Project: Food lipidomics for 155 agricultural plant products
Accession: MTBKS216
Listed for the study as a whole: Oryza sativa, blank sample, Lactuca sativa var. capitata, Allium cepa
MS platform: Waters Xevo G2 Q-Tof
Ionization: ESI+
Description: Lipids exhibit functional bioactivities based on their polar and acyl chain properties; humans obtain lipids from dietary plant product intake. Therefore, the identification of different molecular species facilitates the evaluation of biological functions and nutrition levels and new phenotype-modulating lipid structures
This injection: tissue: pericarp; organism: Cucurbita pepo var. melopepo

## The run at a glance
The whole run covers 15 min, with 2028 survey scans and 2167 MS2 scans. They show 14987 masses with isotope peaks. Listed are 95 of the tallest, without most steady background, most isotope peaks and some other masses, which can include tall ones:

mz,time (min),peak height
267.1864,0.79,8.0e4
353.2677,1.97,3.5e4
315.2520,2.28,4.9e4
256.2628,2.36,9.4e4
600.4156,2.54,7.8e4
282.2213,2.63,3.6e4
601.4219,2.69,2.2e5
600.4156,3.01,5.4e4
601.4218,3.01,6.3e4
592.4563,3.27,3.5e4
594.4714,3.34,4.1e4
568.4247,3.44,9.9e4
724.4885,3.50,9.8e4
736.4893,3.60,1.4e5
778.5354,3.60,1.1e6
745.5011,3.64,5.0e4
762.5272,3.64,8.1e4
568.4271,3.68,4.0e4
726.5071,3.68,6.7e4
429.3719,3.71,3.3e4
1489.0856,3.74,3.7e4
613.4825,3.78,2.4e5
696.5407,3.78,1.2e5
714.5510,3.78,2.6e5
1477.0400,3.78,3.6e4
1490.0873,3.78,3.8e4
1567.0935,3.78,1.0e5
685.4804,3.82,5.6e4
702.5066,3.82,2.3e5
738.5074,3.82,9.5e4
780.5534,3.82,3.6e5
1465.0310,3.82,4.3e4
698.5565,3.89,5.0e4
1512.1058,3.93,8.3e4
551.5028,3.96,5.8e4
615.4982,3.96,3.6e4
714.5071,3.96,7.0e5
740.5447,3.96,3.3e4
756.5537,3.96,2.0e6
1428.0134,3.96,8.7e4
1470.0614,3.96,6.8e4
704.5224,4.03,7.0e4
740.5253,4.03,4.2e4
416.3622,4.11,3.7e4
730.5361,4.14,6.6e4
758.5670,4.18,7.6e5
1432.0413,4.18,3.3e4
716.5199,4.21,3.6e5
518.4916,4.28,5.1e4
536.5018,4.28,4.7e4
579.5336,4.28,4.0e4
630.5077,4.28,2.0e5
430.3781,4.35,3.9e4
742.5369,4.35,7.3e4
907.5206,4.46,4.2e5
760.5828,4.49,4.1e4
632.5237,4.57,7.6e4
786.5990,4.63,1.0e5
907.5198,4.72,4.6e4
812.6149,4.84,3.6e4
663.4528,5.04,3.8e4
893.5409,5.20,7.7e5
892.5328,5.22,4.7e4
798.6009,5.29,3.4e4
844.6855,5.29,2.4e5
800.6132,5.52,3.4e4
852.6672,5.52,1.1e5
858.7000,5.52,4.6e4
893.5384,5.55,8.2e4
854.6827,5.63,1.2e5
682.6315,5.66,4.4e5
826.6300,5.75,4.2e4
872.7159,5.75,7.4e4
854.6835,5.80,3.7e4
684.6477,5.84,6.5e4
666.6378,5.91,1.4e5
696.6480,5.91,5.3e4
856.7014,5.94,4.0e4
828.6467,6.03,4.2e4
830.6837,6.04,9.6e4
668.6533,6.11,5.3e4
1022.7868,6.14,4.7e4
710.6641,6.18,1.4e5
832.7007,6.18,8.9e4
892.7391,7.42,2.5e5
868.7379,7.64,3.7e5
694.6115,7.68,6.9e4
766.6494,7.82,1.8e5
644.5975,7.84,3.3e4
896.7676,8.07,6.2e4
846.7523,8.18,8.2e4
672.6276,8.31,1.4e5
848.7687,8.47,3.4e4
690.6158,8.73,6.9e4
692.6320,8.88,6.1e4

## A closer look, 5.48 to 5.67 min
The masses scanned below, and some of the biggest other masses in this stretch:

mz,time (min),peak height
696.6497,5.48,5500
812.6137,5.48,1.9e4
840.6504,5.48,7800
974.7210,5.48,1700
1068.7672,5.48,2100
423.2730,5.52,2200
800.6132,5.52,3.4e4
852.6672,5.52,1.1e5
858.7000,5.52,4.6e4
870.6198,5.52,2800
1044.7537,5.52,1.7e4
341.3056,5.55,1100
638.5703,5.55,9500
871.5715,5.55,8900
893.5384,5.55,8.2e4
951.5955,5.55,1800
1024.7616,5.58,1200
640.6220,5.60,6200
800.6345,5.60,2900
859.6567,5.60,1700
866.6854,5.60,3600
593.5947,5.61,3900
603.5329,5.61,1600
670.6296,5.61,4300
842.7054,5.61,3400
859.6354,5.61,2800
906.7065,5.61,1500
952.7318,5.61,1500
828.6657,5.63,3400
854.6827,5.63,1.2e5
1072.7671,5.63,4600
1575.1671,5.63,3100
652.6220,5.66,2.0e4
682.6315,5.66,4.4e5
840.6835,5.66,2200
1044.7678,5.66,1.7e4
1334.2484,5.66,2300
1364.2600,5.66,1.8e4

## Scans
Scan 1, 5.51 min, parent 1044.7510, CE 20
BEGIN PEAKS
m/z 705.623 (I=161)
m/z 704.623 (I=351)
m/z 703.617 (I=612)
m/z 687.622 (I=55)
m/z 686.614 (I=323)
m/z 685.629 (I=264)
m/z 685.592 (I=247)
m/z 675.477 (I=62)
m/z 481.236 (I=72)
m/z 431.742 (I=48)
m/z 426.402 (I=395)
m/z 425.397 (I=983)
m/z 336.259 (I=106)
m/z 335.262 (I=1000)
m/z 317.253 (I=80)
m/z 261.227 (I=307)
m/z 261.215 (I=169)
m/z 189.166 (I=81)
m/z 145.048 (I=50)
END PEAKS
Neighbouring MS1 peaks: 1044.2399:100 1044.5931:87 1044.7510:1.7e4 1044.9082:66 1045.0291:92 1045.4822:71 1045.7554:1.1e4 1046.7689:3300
The ion is best explained as C57H106NO15+.
Fragment ions: 145.048 C6H9O4+; 425.397 C27H53O3+; 481.236 C32H33O4+; 685.592 C41H81O7+; 685.629 C42H85O6+; 686.614 C44H80NO4+; 687.622 C45H83O4+; 703.617 C45H83O5+; 704.623 C44H82NO5+

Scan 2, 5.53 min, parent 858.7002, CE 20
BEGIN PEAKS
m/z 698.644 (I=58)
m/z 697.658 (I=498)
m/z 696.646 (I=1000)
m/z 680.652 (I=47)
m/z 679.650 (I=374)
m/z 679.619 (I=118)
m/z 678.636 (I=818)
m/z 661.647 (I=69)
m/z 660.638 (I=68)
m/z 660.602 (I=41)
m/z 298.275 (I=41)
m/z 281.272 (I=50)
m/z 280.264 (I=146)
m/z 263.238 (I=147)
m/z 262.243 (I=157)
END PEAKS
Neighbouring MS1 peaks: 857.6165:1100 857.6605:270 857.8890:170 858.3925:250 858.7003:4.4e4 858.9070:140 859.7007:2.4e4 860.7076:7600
Ion C49H96NO10+, likely [M+H]+ of C49H95NO10; structure open. Confidence 0.95.
Fragment ions: 263.238 C18H31O+; 280.264 C18H34NO+; 298.275 C18H36NO2+; 660.638 C47H82N+; 661.647 C44H85O3+; 678.636 C43H84NO4+; 679.619 C43H83O5+; 696.646 C43H86NO5+; 698.644 C46H84NO3+

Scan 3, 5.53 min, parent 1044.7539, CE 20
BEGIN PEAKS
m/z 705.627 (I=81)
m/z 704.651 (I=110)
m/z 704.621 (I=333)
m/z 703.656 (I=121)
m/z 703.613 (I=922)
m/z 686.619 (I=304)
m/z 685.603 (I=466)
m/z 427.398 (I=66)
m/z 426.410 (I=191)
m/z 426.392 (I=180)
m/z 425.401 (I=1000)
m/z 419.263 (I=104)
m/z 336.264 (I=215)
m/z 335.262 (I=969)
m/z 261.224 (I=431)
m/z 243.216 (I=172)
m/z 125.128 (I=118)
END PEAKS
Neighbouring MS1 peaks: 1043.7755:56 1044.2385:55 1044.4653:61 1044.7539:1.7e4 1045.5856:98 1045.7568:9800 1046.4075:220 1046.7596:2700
Formula only (level 4): ion C57H106NO15+; adduct uncertain.
Fragment ions: 261.224 C18H29O+; 419.263 C21H39O8+; 425.401 C27H53O3+; 426.392 C26H52NO3+; 426.410 C30H52N+; 685.603 C41H81O7+; 703.613 C41H83O8+; 703.656 C46H87O4+; 704.621 C44H82NO5+; 704.651 C45H86NO4+

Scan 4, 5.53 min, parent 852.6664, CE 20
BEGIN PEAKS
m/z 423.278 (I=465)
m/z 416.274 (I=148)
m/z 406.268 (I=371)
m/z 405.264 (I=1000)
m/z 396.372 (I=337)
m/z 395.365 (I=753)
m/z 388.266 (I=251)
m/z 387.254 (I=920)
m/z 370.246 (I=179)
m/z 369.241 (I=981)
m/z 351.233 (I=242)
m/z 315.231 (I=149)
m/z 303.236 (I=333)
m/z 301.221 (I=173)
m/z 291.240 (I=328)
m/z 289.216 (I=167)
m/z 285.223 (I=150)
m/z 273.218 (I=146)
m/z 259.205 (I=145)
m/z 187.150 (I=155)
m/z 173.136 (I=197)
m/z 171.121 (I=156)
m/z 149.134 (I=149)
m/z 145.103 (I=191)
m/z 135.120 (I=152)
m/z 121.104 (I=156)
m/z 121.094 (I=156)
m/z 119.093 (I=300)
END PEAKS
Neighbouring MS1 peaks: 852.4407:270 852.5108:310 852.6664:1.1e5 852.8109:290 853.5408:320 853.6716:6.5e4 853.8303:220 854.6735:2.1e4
Composition C53H90NO7+; not identified further. This scan alone may not settle the call. Confidence 0.95.
Fragment ions: 145.103 C11H13+; 149.134 C11H17+; 259.205 C18H27O+; 273.218 C19H29O+; 285.223 C20H29O+; 289.216 C19H29O2+; 315.231 C21H31O2+; 351.233 C24H31O2+; 369.241 C24H33O3+; 387.254 C24H35O4+; 395.365 C29H47+; 405.264 C24H37O5+

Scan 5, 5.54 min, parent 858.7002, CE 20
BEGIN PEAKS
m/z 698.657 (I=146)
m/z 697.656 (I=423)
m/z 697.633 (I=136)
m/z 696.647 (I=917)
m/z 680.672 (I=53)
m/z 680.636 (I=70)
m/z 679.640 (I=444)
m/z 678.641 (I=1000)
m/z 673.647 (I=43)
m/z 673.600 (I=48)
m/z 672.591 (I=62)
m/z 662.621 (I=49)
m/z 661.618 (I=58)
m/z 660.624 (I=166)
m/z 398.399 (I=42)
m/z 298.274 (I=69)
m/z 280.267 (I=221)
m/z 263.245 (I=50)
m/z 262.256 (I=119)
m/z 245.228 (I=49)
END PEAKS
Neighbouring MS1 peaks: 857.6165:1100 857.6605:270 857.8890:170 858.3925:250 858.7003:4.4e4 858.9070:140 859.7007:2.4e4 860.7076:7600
Ion C49H96NO10+, likely [M+H]+ of C49H95NO10; structure open. Confidence 0.96. Class: Sphingolipids.
Fragment ions: 245.228 C18H29+; 298.274 C18H36NO2+; 398.399 C25H52NO2+; 660.624 C43H82NO3+; 661.618 C43H81O4+; 662.621 C46H80NO+; 673.600 C40H81O7+; 673.647 C45H85O3+; 678.641 C43H84NO4+; 679.640 C47H83O2+; 680.636 C46H82NO2+; 680.672 C47H86NO+; 696.647 C43H86NO5+; 697.633 C43H85O6+

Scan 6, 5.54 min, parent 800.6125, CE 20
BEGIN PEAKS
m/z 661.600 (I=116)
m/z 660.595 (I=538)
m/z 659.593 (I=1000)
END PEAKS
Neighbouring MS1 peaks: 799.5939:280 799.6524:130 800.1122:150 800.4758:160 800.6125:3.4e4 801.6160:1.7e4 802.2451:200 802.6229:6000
[M+H]+ of PE 40:2, C45H86NO8P (rule-based lipid annotation).
Fragment ions: 660.595 C42H78NO4+

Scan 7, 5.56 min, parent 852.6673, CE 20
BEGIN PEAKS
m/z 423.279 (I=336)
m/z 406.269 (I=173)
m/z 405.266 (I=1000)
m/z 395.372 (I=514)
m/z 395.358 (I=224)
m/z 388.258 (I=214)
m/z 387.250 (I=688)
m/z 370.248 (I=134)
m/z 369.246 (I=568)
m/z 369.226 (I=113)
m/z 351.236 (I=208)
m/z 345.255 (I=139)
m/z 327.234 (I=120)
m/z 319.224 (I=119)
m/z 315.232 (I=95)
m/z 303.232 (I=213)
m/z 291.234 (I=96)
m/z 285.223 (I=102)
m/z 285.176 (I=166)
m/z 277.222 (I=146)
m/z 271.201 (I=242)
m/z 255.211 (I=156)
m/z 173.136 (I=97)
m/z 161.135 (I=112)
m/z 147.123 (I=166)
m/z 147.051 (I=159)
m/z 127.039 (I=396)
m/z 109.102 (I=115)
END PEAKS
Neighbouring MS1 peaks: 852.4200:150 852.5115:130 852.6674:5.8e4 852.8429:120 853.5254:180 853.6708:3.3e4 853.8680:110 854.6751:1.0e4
Composition C53H90NO7+; not identified further. This scan alone may not settle the call. Confidence 0.95.
Fragment ions: 109.102 C8H13+; 127.039 C6H7O3+; 255.211 C19H27+; 285.223 C20H29O+; 291.234 C19H31O2+; 303.232 C20H31O2+; 315.232 C21H31O2+; 319.224 C20H31O3+; 327.234 C22H31O2+; 345.255 C26H33+; 351.236 C17H35O7+; 369.226 C20H33O6+; 387.250 C24H35O4+; 395.372 C29H47+; 405.266 C24H37O5+

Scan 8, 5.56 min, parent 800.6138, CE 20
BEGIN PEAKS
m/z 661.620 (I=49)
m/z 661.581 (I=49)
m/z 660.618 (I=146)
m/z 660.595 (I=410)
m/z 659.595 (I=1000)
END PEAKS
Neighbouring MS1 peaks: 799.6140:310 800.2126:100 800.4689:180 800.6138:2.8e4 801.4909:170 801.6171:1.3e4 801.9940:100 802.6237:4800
phosphatidylethanolamine; PE 40:2; C45H86NO8P; [M+H]+.
Fragment ions: 659.595 C43H79O4+; 660.595 C42H78NO4+; 661.581 C42H77O5+

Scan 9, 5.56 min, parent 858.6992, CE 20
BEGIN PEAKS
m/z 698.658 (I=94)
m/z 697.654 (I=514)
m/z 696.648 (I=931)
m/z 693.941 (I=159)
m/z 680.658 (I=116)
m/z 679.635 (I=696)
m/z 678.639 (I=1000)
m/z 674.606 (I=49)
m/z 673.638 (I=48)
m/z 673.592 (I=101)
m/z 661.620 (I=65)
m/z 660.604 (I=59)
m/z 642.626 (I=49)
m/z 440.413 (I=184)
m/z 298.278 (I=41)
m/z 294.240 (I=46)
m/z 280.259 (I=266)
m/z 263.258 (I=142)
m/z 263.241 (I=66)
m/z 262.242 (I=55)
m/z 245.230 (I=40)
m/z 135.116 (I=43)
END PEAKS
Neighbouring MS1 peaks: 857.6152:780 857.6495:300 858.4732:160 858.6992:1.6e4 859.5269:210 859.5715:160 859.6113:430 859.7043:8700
Ion C49H96NO10+, likely [M+H]+ of C49H95NO10; structure open. Confidence 0.94. Class: Sphingolipids.
Fragment ions: 135.116 C10H15+; 294.240 C18H32NO2+; 440.413 C27H54NO3+; 661.620 C43H81O4+; 673.592 C40H81O7+; 673.638 C41H85O6+; 678.639 C43H84NO4+; 679.635 C47H83O2+; 680.658 C43H86NO4+; 696.648 C43H86NO5+; 697.654 C47H85O3+

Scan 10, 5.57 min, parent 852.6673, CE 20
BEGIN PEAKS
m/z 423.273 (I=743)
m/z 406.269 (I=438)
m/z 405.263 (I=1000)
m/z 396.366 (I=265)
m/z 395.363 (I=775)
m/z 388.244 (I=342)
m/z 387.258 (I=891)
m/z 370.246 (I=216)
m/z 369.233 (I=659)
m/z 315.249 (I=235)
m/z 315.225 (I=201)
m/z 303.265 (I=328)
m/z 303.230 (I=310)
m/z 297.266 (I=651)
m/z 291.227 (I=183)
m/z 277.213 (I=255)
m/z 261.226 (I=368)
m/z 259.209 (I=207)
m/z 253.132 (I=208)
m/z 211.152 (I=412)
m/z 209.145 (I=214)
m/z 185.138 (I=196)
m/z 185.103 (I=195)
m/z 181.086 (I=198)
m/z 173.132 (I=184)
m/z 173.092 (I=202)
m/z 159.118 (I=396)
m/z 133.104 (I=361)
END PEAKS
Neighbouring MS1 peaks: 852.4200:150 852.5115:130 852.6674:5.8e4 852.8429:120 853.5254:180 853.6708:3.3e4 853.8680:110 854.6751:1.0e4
Tentative composition C53H90NO7+. Confidence 0.55.
Fragment ions: 159.118 C12H15+; 173.132 C13H17+; 181.086 C10H13O3+; 277.213 C18H29O2+; 303.230 C20H31O2+; 405.263 C24H37O5+

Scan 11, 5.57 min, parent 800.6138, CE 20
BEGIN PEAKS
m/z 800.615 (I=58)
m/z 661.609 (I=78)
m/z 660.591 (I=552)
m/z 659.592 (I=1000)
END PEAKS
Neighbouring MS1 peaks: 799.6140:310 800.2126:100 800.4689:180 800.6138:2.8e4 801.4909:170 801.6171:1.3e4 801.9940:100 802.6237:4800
Level 3: PE 40:2 | C45H86NO8P | [M+H]+.

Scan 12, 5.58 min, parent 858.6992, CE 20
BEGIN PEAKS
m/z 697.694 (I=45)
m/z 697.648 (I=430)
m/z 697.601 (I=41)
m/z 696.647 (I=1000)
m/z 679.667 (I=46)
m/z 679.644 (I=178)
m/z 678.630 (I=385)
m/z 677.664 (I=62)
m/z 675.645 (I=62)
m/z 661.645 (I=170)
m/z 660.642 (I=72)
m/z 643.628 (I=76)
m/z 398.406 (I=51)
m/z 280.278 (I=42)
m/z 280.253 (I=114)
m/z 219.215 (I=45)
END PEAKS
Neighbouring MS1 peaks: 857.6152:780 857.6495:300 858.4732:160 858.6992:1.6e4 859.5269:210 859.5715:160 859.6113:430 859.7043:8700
Ion C49H96NO10+, likely [M+H]+ of C49H95NO10; structure open. Confidence 0.92. Class: Sphingolipids. This scan alone may not settle the call.
Fragment ions: 643.628 C40H83O5+; 660.642 C47H82N+; 661.645 C44H85O3+; 675.645 C48H83O+; 677.664 C48H85O+; 679.644 C47H83O2+; 679.667 C44H87O4+; 696.647 C43H86NO5+; 697.601 C42H81O7+

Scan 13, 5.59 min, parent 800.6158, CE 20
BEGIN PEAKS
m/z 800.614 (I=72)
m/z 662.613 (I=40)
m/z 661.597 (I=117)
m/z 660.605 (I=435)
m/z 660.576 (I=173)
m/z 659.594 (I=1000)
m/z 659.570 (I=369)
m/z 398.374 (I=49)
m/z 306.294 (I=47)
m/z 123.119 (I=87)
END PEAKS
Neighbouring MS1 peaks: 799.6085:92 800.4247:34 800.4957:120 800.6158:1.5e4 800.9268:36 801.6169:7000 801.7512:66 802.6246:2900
Lipid: PE 40:2 (C45H86NO8P, [M+H]+).
Fragment ions: 659.570 C39H80O5P+; 659.594 C43H79O4+; 660.605 C39H83NO4P+; 800.614 C45H87NO8P+ (precursor)

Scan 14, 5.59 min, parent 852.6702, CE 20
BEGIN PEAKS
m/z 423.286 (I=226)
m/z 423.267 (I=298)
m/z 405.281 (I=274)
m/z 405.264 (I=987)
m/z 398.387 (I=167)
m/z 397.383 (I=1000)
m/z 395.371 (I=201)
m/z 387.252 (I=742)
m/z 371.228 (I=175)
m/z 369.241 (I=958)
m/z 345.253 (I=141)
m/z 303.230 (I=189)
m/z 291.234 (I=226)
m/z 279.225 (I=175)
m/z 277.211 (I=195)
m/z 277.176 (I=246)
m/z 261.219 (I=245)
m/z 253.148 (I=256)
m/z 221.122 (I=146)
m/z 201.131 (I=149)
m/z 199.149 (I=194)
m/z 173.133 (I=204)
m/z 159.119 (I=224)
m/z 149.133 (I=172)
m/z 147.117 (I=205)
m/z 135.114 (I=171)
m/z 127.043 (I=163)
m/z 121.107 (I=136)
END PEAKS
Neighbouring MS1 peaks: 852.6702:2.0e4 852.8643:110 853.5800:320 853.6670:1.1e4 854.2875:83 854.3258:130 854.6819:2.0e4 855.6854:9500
Composition C53H90NO7+; not identified further. Confidence 0.92. Class: Steroids and steroid derivatives. This scan alone may not settle the call.
Fragment ions: 147.117 C11H15+; 149.133 C11H17+; 173.133 C13H17+; 199.149 C15H19+; 261.219 C18H29O+; 291.234 C19H31O2+; 303.230 C20H31O2+; 369.241 C24H33O3+; 387.252 C24H35O4+; 395.371 C29H47+; 397.383 C29H49+; 405.264 C24H37O5+; 423.267 C31H35O+; 423.286 C28H39O3+

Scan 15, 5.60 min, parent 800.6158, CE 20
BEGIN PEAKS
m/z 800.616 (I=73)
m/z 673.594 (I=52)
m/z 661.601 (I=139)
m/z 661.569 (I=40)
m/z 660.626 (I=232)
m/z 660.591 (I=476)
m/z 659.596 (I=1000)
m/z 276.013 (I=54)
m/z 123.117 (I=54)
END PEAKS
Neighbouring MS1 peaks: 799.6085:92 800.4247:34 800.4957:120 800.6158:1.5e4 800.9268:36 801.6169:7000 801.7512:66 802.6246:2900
[M+H]+ of PE 40:2, C45H86NO8P (rule-based lipid annotation). Sum composition; the individual chains are not resolved.
Fragment ions: 123.117 C9H15+; 659.596 C43H79O4+; 800.616 C45H87NO8P+ (precursor)

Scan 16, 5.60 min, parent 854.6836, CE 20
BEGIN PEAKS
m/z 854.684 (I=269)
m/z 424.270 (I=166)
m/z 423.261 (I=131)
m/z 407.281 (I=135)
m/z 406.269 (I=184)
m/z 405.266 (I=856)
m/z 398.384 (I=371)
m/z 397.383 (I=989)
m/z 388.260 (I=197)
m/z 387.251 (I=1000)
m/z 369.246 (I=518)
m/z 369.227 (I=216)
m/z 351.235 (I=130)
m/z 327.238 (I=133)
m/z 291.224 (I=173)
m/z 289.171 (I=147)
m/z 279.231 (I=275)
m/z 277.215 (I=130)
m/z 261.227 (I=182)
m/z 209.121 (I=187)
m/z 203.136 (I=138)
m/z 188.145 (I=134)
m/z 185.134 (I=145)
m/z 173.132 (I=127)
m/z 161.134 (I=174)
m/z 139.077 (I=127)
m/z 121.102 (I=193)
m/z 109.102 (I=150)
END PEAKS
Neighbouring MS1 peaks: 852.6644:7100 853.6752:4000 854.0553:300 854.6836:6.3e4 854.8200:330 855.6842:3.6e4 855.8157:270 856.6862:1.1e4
Composition C53H92NO7+; not identified further. Confidence 0.92.
Fragment ions: 109.102 C8H13+; 121.102 C9H13+; 161.134 C12H17+; 173.132 C13H17+; 185.134 C14H17+; 188.145 C13H18N+; 277.215 C18H29O2+; 279.231 C18H31O2+; 369.227 C20H33O6+; 387.251 C24H35O4+; 397.383 C29H49+; 405.266 C24H37O5+; 407.281 C24H39O5+; 424.270 C23H38NO6+; 854.684 C53H92NO7+ (precursor)

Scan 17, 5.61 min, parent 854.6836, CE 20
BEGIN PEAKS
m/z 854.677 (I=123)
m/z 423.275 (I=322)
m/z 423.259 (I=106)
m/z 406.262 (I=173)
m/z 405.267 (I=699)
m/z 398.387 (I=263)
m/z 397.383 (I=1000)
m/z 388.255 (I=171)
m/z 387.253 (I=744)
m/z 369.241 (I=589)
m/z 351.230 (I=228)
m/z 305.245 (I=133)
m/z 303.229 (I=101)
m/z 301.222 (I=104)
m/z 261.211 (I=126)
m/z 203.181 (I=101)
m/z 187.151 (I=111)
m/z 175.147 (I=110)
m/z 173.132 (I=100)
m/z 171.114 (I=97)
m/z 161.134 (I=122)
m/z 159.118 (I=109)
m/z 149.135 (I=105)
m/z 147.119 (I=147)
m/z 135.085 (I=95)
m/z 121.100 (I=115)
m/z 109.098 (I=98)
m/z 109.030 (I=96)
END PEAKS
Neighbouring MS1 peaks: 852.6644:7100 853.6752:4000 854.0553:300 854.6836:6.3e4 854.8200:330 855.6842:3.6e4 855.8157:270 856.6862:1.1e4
Composition C53H92NO7+; not identified further. Confidence 0.92. Class: Steroids and steroid derivatives.
Fragment ions: 109.030 C6H5O2+; 121.100 C9H13+; 159.118 C12H15+; 173.132 C13H17+; 175.147 C13H19+; 203.181 C15H23+; 303.229 C20H31O2+; 305.245 C20H33O2+; 351.230 C24H31O2+; 369.241 C24H33O3+; 387.253 C24H35O4+; 397.383 C29H49+; 406.262 C23H36NO5+; 423.275 C24H39O6+; 854.677 C53H92NO7+ (precursor)

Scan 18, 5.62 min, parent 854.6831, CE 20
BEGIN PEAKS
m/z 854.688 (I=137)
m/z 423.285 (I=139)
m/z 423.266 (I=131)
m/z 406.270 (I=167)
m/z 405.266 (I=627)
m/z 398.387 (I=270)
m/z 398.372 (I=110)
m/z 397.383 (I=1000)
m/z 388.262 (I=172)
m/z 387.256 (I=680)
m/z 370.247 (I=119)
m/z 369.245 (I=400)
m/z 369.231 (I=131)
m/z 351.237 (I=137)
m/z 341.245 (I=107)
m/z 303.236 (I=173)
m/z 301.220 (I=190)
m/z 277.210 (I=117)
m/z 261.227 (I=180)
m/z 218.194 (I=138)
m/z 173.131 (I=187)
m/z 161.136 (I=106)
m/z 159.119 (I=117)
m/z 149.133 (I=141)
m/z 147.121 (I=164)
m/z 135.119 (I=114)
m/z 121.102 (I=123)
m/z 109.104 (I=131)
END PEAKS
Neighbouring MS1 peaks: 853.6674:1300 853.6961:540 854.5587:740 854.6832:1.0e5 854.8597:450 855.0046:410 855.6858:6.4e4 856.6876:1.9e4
Composition C53H92NO7+; not identified further. Confidence 0.92. Class: Steroids and steroid derivatives.
Fragment ions: 121.102 C9H13+; 149.133 C11H17+; 173.131 C13H17+; 341.245 C23H33O2+; 351.237 C17H35O7+; 397.383 C29H49+; 423.266 C31H35O+; 423.285 C28H39O3+; 854.688 C53H92NO7+ (precursor)

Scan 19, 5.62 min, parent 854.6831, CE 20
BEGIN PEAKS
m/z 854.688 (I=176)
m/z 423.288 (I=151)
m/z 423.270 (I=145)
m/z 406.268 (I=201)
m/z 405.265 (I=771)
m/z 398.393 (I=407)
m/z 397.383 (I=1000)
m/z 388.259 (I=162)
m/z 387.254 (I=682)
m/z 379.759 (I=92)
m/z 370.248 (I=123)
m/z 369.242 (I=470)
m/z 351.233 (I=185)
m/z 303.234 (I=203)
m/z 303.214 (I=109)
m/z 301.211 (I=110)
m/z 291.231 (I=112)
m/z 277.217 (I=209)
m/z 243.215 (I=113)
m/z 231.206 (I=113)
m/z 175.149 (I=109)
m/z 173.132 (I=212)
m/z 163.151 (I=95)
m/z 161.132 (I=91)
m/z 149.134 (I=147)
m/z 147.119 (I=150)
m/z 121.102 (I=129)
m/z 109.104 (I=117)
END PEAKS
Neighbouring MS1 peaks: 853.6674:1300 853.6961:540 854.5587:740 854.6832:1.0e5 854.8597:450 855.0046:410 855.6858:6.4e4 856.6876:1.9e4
Ion C53H92NO7+, likely [M+NH4]+ of C53H88O7; structure open. Confidence 0.89. Class: Steroids and steroid derivatives.
Fragment ions: 121.102 C9H13+; 161.132 C12H17+; 173.132 C13H17+; 175.149 C13H19+; 277.217 C18H29O2+; 291.231 C19H31O2+; 303.234 C20H31O2+; 351.233 C24H31O2+; 369.242 C24H33O3+; 387.254 C24H35O4+; 397.383 C29H49+; 405.265 C24H37O5+; 423.288 C28H39O3+; 854.688 C53H92NO7+ (precursor)
Ranked candidates for C53H88O7 [M+NH4]+: CCC=CCC=CCC=CCCCCCCCC(=O)OCC1OC(OC2CCC3(C)C(=CCC4C3CCC3(C)C(C(C)CCC(CC)C(C)C)CCC43)C2)C(O)C(O)C1O, p=0.17; none of these, p=0.83

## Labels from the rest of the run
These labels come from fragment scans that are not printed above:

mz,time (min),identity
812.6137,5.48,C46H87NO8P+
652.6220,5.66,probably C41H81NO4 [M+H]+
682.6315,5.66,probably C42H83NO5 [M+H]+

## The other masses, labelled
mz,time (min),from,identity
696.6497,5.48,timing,probably an in-source fragment of the molecule that gives 858.7000 (C49H95NO10)
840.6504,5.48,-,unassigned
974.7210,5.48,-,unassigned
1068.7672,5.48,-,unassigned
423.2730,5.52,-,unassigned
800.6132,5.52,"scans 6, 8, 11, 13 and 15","PE 40:2, C45H86NO8P [M+H]+"
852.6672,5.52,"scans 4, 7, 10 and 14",probably C53H90NO7+
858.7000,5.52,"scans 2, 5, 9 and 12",probably C49H95NO10 [M+H]+
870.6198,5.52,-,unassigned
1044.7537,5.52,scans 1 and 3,C57H106NO15+
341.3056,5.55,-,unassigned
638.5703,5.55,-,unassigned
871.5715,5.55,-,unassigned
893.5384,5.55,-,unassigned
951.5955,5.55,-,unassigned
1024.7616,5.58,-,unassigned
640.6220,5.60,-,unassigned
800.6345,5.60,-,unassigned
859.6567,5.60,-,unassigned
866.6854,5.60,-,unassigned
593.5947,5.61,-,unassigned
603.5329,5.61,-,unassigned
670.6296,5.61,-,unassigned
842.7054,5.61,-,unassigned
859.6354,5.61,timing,probably [M+Na]+ of the molecule that gives 854.6827 (C53H88O7)
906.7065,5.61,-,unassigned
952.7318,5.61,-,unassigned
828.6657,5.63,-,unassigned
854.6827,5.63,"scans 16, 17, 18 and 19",probably C53H88O7 [M+NH4]+
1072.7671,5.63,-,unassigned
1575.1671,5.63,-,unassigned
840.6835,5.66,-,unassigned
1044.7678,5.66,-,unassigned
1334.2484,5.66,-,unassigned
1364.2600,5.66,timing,probably [2M+H]+ of the molecule that gives 682.6315 (C42H83NO5)

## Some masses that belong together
- At 5.52 min, 2 masses probably come from one molecule, C49H95NO10: 858.7000 [M+H]+ and 696.6497 fragment.
- At 5.63 min, 2 masses probably come from one molecule, C53H88O7: 854.6827 [M+NH4]+ and 859.6354 [M+Na]+.
- At 5.66 min, 2 masses probably come from one molecule, C42H83NO5: 682.6315 [M+H]+ and 1364.2600 [2M+H]+.